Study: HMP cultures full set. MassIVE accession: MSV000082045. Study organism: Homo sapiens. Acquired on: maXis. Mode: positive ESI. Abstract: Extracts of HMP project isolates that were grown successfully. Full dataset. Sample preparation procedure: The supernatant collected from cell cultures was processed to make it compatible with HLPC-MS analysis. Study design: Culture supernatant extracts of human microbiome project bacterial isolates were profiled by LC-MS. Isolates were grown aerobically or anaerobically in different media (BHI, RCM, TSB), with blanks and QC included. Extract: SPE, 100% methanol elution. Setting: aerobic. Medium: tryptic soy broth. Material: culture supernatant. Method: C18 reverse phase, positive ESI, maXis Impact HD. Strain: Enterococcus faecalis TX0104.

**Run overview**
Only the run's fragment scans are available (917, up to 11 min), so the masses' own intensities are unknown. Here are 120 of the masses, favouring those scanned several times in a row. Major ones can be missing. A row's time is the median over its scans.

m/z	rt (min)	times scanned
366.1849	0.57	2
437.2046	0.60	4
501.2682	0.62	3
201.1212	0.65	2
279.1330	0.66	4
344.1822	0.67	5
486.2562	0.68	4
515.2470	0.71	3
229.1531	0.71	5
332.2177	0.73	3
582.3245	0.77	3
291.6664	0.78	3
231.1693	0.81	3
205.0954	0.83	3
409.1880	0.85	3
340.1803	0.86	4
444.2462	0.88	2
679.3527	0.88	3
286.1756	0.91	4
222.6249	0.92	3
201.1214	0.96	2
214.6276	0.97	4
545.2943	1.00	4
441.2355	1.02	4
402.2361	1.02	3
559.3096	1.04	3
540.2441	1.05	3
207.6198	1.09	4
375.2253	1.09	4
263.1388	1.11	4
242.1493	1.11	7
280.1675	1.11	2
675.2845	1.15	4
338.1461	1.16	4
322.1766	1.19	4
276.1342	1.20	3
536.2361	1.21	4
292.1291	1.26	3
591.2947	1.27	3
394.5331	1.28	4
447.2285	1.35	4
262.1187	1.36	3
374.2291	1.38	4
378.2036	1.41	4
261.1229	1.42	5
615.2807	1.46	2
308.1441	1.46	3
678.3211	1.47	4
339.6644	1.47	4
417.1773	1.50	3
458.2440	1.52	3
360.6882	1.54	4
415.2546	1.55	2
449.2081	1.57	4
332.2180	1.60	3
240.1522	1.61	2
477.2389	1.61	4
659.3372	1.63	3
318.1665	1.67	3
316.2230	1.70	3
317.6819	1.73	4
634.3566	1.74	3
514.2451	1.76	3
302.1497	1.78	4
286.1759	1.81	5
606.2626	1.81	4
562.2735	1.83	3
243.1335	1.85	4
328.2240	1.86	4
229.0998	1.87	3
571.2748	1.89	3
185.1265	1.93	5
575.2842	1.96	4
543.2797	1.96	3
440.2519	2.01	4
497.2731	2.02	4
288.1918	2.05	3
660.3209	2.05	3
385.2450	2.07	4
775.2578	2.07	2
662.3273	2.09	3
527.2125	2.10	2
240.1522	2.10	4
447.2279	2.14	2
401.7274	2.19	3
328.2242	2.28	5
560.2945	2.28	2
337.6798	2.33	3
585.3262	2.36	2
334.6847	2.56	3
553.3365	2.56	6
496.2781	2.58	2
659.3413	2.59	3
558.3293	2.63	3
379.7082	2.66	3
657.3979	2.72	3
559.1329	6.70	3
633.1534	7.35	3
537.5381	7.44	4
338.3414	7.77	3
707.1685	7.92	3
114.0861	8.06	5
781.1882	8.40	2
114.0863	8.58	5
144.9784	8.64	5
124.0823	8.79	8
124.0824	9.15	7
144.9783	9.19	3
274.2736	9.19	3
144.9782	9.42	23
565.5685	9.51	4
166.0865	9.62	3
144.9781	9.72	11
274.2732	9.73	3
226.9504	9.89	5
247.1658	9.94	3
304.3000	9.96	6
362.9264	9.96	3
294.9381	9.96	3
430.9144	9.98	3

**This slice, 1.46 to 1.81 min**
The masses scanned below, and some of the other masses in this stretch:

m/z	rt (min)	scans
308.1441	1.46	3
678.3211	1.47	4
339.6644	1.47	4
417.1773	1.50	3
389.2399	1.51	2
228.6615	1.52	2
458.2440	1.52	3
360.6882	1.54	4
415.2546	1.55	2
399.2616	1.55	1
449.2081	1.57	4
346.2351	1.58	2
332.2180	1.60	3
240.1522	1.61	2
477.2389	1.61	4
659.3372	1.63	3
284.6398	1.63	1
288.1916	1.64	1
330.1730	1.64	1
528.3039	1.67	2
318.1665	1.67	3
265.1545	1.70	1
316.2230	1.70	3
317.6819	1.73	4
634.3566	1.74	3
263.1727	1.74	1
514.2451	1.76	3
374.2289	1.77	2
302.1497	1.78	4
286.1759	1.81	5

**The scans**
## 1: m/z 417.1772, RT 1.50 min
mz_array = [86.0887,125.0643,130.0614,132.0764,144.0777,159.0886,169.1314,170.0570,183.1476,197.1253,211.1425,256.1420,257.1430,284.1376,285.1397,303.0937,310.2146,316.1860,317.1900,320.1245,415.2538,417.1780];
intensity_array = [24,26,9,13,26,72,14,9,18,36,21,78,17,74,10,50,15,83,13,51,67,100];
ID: [M+H]+ of C20H24N4O6; probably O=C(O)CC(NC(=O)C(Cc1c[nH]c2ccccc12)NC(=O)C1CCCN1)C(=O)O or a near isomer. (p = 0.76).
Assigned peaks: 417.1780 precursor; 316.1860 C17H24N4O2+•; 284.1376 C16H18N3O2+ loss of C4H7NO4; 256.1420 C15H18N3O+ loss of C5H7NO5; 211.1425 C11H19N2O2+; 197.1253 C5H17N4O4+; 183.1476 C10H19N2O+; 132.0764 C4H10N3O2+; 130.0614 C4H8N3O2+

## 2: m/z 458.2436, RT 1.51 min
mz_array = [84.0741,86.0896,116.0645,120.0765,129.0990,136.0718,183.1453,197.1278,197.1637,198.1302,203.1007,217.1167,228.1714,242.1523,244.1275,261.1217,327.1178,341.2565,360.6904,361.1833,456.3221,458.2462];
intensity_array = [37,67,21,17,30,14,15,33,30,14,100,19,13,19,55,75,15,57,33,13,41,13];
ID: Ion formula probably C24H33N4O5+. The selected precursor is its M+1 isotope peak. (p = 0.58)

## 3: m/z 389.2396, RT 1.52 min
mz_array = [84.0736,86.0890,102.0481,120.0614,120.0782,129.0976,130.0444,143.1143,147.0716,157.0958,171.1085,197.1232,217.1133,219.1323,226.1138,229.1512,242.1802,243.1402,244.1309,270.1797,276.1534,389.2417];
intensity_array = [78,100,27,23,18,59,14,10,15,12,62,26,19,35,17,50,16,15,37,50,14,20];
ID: Ion formula probably C17H33N4O6+.

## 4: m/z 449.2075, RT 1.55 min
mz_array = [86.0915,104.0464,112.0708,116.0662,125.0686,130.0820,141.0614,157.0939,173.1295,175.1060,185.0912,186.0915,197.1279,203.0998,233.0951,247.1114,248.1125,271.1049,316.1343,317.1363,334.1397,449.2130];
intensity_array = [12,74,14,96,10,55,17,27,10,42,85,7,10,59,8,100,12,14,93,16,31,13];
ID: Tentatively CSCCC(NC(=O)C(NC(=O)C(N)C(C)O)C(C)O)C(=O)N1CCCC1C(=O)O or a related isomer (C18H32N4O7S, [M+H]+). (p = 0.57).
Assigned peaks: 247.1114 C10H19N2O3S+; 197.1279 C10H17N2O2+; 186.0915 C12H12NO+; 185.0912 C8H13N2O3+; 175.1060 C7H15N2O3+

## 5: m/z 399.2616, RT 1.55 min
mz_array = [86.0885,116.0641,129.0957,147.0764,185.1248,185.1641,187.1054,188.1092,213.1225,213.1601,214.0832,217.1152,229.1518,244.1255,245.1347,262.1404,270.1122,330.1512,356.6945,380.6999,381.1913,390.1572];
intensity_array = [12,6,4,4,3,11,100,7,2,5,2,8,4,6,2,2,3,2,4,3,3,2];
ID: Ion formula probably C19H35N4O5+. A better scan would help confirm this.

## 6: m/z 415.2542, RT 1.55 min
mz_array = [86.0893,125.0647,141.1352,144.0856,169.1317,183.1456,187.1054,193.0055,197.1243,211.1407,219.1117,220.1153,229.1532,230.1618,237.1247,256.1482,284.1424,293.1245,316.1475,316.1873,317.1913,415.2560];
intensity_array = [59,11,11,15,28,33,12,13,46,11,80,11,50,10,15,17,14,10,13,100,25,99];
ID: Ion formula probably C19H35N4O6+. (p = 0.53).
Assigned peaks: 415.2560 precursor; 316.1475 C13H22N3O6+ loss of C6H13N; 256.1482 C8H22N3O6+ loss of C11H13N; 229.1532 C11H21N2O3+ loss of C8H14N2O3; 219.1117 C12H15N2O2+; 211.1407 C6H19N4O4+; 197.1243 C5H17N4O4+; 169.1317 C9H17N2O+
Possible structures for C19H34N4O6 [M+H]+ (probability): 0.06 CCC(C)C(NC(=O)C1CCCN1C(=O)C(NC(=O)C(N)CO)C(C)C)C(=O)O; 0.05 CCC(C)C(NC(=O)C1CCCN1C(=O)C(N)C(C)C)C(=O)NC(CO)C(=O)O (in silico); 0.89 other

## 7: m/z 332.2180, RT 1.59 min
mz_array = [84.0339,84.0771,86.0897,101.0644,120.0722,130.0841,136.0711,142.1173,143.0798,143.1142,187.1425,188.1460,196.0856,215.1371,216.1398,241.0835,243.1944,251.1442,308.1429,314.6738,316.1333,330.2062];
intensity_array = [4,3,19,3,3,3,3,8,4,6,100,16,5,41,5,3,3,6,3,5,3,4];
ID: Likely formula C15H29N3O5 ([M+H]+, ion C15H30N3O5+). (p = 0.80).
Assigned peaks: 215.1371 C10H19N2O3+ loss of C5H11NO2; 187.1425 C9H19N2O2+ loss of C6H11NO3

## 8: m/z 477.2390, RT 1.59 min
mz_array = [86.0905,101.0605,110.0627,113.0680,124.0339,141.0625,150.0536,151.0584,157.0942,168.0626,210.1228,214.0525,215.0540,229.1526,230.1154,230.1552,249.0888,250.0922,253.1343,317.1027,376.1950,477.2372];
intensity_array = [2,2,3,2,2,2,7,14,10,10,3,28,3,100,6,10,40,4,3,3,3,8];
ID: Likely formula C20H36N4O7S ([M+H]+, ion C20H37N4O7S+). (p = 0.90). Likely class: Polypeptides.
Assigned peaks: 477.2372 precursor; 229.1526 C11H21N2O3+; 214.0525 C9H12NO3S+; 150.0536 C8H8NO2+
Possible structures for C20H36N4O7S [M+H]+ (probability): 0.08 CCC(C)C(NC(=O)C1CCCN1C(=O)C(CCS(C)=O)NC(=O)C(N)C(C)O)C(=O)O (in silico); 0.03 CC(C)CC(NC(=O)C1CCCN1C(=O)C(CCS(C)=O)NC(=O)C(N)C(C)O)C(=O)O (in silico); 0.89 other

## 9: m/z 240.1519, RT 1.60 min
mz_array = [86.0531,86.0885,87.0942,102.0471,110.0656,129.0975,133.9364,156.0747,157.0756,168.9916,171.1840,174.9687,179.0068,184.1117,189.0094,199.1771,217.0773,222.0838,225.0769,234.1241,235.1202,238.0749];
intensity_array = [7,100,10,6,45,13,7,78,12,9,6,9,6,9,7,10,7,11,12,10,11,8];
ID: No annotation.

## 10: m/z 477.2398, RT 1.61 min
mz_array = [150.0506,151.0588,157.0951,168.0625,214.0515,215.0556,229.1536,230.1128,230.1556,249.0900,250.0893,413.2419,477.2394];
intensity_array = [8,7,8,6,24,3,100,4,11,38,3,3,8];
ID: Ion formula C20H37N4O7S+; adduct and structure open. (p = 0.95). Likely class: Polypeptides.
Assigned peaks: 477.2394 precursor; 229.1536 C11H21N2O3+; 151.0588 C5H11O5+; 150.0506 C3H8N3O4+

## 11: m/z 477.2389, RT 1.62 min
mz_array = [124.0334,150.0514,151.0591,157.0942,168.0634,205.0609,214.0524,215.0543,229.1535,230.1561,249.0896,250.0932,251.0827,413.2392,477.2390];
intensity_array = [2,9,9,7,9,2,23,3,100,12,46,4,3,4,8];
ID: Likely formula C20H36N4O7S ([M+H]+, ion C20H37N4O7S+). (p = 0.92). Likely class: Polypeptides.
Assigned peaks: 477.2390 precursor; 229.1535 C11H21N2O3+; 214.0524 C9H12NO3S+; 151.0591 C5H11O5+; 150.0514 C3H8N3O4+
Possible structures for C20H36N4O7S [M+H]+ (probability): 0.08 CCC(C)C(NC(=O)C1CCCN1C(=O)C(CCS(C)=O)NC(=O)C(N)C(C)O)C(=O)O (in silico); 0.03 CC(C)CC(NC(=O)C1CCCN1C(=O)C(CCS(C)=O)NC(=O)C(N)C(C)O)C(=O)O (in silico); 0.89 other

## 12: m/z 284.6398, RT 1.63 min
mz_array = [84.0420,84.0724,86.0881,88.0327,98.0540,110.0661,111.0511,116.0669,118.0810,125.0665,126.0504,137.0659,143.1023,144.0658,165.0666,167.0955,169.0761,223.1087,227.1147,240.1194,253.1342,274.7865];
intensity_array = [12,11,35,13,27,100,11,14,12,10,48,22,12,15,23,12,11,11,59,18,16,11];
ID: Unassigned.

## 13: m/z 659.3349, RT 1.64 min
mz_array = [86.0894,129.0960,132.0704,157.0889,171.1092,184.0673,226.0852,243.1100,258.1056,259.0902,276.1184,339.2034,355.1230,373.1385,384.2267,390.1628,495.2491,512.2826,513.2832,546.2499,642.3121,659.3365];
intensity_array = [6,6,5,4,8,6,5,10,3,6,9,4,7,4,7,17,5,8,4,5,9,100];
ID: Likely formula C27H46N8O11 ([M+H]+, ion C27H47N8O11+). (p = 0.90).
Assigned peaks: 659.3365 precursor; 642.3121 C27H44N7O11+ loss of NH3; 546.2499 C21H36N7O10+ loss of C6H11NO; 495.2491 C17H35N8O9+ loss of C10H12O2; 384.2267 C22H30N3O3+; 373.1385 C16H23NO9+•; 226.0852 C14H12NO2+; 157.0889 C11H11N+•

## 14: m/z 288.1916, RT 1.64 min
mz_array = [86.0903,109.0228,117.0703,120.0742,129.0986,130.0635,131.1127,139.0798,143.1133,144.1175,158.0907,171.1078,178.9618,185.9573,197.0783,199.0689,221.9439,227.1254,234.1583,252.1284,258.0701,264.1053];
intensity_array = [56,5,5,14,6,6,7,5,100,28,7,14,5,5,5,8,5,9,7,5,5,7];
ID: Ion formula C13H26N3O4+; adduct and structure open. A better scan would help confirm this. Much of the strong signal is not assigned to this ion.

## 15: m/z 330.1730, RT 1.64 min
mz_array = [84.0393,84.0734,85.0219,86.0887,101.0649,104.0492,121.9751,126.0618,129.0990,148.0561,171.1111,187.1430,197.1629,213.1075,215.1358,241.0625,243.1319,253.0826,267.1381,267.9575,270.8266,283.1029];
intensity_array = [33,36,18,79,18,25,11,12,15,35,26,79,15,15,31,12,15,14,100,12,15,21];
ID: Fragments with one fitting formula: 104.0492 C7H6N+.

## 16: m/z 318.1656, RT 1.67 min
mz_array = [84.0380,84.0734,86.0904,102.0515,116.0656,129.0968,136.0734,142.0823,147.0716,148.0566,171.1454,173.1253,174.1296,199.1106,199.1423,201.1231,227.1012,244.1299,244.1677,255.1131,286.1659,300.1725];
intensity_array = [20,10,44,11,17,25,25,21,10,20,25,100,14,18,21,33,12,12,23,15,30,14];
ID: Ion formula probably C13H24N3O6+. A better scan would help confirm this. Much of the strong signal is not assigned to this ion.

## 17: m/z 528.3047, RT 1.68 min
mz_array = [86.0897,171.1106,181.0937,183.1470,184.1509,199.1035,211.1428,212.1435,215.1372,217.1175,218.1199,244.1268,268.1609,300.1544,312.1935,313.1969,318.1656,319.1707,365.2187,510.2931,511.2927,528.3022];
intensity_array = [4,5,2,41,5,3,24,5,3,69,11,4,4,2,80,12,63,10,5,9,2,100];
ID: Likely formula C24H41N5O8 ([M+H]+, ion C24H42N5O8+). (p = 0.98).
Assigned peaks: 528.3022 precursor; 510.2931 C24H40N5O7+ loss of H2O; 318.1656 C13H24N3O6+; 312.1935 C17H28O5+•; 268.1609 C8H22N5O5+; 244.1268 C10H18N3O4+; 217.1175 C9H17N2O4+; 211.1428 C11H19N2O2+
Possible structures for C24H41N5O8 [M+H]+ (probability): 0.08 CCC(C)C(NC(=O)C1CCCN1)C(=O)NC(C(=O)N1CCCC1C(=O)NC(C(=O)O)C(C)O)C(C)O (in silico); 0.05 CC(C)CC(NC(=O)C1CCCN1)C(=O)NC(C(=O)N1CCCC1C(=O)NC(C(=O)O)C(C)O)C(C)O (in silico); 0.87 other

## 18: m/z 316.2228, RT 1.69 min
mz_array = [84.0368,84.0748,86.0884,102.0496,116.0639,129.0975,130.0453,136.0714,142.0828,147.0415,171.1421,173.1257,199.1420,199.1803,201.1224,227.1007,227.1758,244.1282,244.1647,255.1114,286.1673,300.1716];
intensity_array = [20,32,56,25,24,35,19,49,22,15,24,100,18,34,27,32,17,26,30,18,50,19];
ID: Ion formula C15H30N3O4+; adduct and structure open. A better scan would help confirm this. Much of the strong signal is not assigned to this ion.

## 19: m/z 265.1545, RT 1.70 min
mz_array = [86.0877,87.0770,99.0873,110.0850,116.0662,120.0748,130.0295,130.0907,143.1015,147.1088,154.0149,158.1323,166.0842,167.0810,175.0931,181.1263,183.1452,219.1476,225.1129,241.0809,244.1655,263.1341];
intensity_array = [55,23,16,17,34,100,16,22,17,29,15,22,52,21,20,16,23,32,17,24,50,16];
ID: Ion formula C14H21N2O3+; adduct and structure open. A better scan would help confirm this. Much of the strong signal is not assigned to this ion.

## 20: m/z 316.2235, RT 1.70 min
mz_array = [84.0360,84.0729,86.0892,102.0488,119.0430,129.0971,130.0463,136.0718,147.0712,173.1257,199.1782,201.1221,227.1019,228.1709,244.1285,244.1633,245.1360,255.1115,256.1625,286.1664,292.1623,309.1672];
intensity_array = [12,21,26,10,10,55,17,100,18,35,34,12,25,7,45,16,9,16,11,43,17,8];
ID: Ion formula C15H30N3O4+; adduct and structure open. A better scan would help confirm this. Much of the strong signal is not assigned to this ion.

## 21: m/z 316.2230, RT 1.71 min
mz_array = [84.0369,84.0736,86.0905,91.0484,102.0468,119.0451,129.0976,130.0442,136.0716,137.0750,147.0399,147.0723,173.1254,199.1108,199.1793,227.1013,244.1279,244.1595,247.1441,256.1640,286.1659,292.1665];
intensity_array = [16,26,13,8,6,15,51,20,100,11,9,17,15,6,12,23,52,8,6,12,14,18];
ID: Ion formula C15H30N3O4+; adduct and structure open. A better scan would help confirm this. Much of the strong signal is not assigned to this ion.

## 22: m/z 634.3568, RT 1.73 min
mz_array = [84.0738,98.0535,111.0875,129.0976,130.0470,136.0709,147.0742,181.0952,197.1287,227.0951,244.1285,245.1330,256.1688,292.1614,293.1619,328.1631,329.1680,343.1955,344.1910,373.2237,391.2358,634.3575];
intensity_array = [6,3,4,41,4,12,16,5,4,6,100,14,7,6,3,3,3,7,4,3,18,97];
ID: Likely formula C30H47N7O8 ([M+H]+, ion C30H48N7O8+). (p = 0.95). Likely class: Carboxylic acids and derivatives.
Assigned peaks: 634.3575 precursor; 344.1910 C14H26N5O5+; 343.1955 C15H27N4O5+; 292.1614 C10H22N5O5+; 256.1688 C17H22NO+; 197.1287 C10H17N2O2+; 136.0709 C3H10N3O3+
Possible structures for C30H47N7O8 [M+H]+ (probability): 0.21 CC(C)C(NC(=O)C(CCCCN)NC(=O)C(N)Cc1ccc(O)cc1)C(=O)N1CCCC1C(=O)NC(CCC(N)=O)C(=O)O (in silico); 0.04 CC(C)C(NC(=O)C(Cc1ccc(O)cc1)NC(=O)C(N)CCCCN)C(=O)N1CCCC1C(=O)NC(CCC(N)=O)C(=O)O (in silico); 0.75 other

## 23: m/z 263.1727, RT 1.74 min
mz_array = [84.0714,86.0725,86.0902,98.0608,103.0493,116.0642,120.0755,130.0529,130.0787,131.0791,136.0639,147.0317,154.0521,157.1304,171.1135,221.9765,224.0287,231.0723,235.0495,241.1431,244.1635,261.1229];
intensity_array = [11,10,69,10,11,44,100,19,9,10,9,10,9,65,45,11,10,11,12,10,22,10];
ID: Fragments with one fitting formula: 103.0493 C3H7N2O2+, 98.0608 C5H8NO+.

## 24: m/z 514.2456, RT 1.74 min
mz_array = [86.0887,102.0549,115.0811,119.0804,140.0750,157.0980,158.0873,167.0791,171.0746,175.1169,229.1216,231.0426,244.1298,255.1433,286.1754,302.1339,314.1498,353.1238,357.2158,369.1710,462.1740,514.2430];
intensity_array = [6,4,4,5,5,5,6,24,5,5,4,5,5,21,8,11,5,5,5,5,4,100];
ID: Likely formula C21H35N7O6S ([M+H]+, ion C21H36N7O6S+). A better scan would help confirm this. (p = 0.76).
Assigned peaks: 514.2430 precursor; 353.1238 C10H21N6O6S+ loss of C11H15N; 255.1433 C11H19N4O3+; 119.0804 C4H11N2O2+; 102.0549 C4H8NO2+

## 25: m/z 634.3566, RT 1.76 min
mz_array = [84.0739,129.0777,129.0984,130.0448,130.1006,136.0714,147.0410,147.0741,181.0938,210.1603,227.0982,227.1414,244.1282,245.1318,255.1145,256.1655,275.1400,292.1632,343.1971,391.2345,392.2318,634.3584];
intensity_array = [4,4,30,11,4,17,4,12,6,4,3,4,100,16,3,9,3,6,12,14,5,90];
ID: Likely formula C30H47N7O8 ([M+H]+, ion C30H48N7O8+). (p = 0.96). Likely class: Carboxylic acids and derivatives.
Assigned peaks: 634.3584 precursor; 392.2318 C24H30N3O2+; 343.1971 C15H27N4O5+; 256.1655 C12H22N3O3+; 227.1414 C16H19O+; 136.0714 C3H10N3O3+
Possible structures for C30H47N7O8 [M+H]+ (probability): 0.21 CC(C)C(NC(=O)C(CCCCN)NC(=O)C(N)Cc1ccc(O)cc1)C(=O)N1CCCC1C(=O)NC(CCC(N)=O)C(=O)O (in silico); 0.04 CC(C)C(NC(=O)C(Cc1ccc(O)cc1)NC(=O)C(N)CCCCN)C(=O)N1CCCC1C(=O)NC(CCC(N)=O)C(=O)O (in silico); 0.75 other

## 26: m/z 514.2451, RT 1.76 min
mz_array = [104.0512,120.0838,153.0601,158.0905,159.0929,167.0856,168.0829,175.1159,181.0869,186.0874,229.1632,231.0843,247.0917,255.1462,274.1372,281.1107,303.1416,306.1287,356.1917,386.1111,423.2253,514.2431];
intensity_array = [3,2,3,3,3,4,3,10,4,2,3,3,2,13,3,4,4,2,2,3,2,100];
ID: Likely formula C21H35N7O6S ([M+H]+, ion C21H36N7O6S+). A better scan would help confirm this. (p = 0.76).
Assigned peaks: 514.2431 precursor; 386.1111 C14H20N5O6S+ loss of C7H16N2; 186.0874 C7H12N3O3+; 175.1159 C9H19OS+; 120.0838 C5H14NS+

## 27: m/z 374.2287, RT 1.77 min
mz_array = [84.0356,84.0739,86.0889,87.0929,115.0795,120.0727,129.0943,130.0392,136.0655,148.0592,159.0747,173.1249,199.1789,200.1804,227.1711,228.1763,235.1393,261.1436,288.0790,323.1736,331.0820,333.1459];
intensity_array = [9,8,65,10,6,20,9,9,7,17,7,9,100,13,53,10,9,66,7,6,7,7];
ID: Likely formula C17H31N3O6 ([M+H]+, ion C17H32N3O6+). (p = 0.87).
Assigned peaks: 261.1436 C11H21N2O5+ loss of C6H11NO; 199.1789 C11H23N2O+ loss of C6H9NO5; 159.0747 C6H11N2O3+; 148.0592 C5H10NO4+; 130.0392 C7H4N3+
Possible structures for C17H31N3O6 [M+H]+ (probability): 0.11 Leu-Leu-Glu, CC(C)CC(N)C(=O)NC(CC(C)C)C(=O)NC(CCC(=O)O)C(=O)O; 0.08 Ile-Leu-Glu, CCC(C)C(N)C(=O)NC(CC(C)C)C(=O)NC(CCC(=O)O)C(=O)O; 0.04 Leu-Ile-Glu, CCC(C)C(NC(=O)C(N)CC(C)C)C(=O)NC(CCC(=O)O)C(=O)O; 0.04 Ile-Ile-Glu, CCC(C)C(N)C(=O)NC(C(=O)NC(CCC(=O)O)C(=O)O)C(C)CC; 0.73 other

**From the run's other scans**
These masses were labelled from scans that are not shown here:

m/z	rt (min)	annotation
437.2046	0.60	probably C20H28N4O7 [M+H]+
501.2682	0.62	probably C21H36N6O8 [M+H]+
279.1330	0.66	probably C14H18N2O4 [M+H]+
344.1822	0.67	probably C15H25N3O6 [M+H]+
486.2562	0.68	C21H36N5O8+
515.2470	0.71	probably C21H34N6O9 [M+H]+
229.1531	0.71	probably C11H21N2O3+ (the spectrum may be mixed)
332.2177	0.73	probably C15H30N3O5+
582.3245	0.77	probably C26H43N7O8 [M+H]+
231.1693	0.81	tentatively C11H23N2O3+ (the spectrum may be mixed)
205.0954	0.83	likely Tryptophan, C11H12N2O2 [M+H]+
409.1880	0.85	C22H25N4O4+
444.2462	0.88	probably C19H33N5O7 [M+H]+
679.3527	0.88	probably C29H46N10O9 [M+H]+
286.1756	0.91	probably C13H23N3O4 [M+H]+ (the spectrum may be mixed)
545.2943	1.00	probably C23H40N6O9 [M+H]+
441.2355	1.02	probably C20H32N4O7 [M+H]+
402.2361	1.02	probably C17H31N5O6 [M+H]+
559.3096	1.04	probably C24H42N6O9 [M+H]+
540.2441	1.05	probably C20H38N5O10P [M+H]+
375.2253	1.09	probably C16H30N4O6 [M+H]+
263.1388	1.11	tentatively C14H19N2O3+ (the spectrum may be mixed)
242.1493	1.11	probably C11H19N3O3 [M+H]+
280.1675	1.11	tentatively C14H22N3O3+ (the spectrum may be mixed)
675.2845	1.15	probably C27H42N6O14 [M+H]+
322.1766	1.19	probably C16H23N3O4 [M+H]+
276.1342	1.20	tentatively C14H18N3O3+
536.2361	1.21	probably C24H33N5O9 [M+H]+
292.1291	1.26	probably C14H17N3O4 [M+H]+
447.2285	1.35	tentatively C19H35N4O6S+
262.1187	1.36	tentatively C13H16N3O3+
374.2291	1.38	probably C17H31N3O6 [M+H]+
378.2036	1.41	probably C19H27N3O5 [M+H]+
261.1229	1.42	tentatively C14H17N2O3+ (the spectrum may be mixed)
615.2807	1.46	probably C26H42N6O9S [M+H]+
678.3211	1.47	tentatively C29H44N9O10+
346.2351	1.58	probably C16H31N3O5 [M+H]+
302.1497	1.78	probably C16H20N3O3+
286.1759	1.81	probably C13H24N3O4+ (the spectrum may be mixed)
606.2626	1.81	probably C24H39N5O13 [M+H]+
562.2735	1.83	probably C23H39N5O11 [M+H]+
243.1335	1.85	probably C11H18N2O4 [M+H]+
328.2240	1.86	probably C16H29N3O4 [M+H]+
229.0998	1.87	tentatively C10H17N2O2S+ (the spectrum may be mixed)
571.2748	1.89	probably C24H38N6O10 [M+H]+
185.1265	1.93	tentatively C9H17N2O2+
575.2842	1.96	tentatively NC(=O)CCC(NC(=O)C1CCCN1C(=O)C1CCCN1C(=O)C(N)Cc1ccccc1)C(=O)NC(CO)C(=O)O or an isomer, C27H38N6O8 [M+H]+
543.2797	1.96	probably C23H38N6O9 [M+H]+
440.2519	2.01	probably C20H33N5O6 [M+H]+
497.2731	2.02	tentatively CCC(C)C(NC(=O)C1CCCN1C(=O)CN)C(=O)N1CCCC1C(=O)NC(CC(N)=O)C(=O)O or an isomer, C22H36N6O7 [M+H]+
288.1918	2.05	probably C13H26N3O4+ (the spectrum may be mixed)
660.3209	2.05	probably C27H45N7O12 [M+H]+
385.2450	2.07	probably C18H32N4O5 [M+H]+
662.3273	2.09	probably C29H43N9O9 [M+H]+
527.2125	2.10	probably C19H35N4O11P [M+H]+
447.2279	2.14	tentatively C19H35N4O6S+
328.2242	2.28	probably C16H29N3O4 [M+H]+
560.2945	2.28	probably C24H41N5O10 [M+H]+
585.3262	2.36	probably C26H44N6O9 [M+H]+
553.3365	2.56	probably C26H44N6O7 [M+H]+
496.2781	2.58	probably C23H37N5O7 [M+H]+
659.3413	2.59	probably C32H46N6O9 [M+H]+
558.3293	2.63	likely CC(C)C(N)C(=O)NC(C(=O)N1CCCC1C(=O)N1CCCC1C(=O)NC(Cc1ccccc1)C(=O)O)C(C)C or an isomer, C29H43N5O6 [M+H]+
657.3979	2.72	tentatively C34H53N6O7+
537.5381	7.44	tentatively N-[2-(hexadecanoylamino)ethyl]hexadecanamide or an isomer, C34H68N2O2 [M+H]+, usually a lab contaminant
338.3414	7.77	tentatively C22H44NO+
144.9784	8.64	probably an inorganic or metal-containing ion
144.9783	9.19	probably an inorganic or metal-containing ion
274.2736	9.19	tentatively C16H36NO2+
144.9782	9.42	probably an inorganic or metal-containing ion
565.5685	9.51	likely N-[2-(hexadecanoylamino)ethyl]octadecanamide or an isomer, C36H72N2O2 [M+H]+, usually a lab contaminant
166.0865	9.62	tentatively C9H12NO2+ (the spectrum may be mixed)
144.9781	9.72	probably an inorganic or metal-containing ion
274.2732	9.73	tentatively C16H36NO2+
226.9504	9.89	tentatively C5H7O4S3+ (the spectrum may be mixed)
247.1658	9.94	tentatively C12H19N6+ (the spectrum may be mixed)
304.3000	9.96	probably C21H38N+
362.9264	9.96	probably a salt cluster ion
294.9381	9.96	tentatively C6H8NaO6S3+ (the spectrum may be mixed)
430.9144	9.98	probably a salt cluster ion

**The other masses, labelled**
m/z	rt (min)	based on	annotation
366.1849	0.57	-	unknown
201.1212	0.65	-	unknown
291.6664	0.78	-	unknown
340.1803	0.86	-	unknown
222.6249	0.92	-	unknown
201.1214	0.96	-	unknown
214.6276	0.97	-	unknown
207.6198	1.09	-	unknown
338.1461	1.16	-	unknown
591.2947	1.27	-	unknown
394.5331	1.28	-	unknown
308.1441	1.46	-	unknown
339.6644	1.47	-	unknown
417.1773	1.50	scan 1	likely O=C(O)CC(NC(=O)C(Cc1c[nH]c2ccccc12)NC(=O)C1CCCN1)C(=O)O or an isomer, C20H24N4O6 [M+H]+
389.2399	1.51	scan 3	tentatively C17H33N4O6+
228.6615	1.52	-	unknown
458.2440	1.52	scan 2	perhaps an isotope peak of C24H33N4O5+
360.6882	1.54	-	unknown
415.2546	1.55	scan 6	tentatively C19H35N4O6+
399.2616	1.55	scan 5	tentatively C19H35N4O5+
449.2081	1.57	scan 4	tentatively CSCCC(NC(=O)C(NC(=O)C(N)C(C)O)C(C)O)C(=O)N1CCCC1C(=O)O or an isomer, C18H32N4O7S [M+H]+
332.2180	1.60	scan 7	probably C15H29N3O5 [M+H]+
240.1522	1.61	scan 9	unknown
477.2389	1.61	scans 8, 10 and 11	probably C20H36N4O7S [M+H]+
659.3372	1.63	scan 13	probably C27H46N8O11 [M+H]+
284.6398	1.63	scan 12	unknown
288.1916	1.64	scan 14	probably C13H26N3O4+ (the spectrum may be mixed)
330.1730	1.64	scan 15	unknown
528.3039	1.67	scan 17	probably C24H41N5O8 [M+H]+
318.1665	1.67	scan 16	tentatively C13H24N3O6+ (the spectrum may be mixed)
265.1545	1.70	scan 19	probably C14H21N2O3+ (the spectrum may be mixed)
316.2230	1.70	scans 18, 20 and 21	probably C15H30N3O4+ (the spectrum may be mixed)
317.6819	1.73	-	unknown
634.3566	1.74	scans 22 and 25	probably C30H47N7O8 [M+H]+
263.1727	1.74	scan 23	unknown
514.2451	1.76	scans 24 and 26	probably C21H35N7O6S [M+H]+
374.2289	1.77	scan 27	probably C17H31N3O6 [M+H]+
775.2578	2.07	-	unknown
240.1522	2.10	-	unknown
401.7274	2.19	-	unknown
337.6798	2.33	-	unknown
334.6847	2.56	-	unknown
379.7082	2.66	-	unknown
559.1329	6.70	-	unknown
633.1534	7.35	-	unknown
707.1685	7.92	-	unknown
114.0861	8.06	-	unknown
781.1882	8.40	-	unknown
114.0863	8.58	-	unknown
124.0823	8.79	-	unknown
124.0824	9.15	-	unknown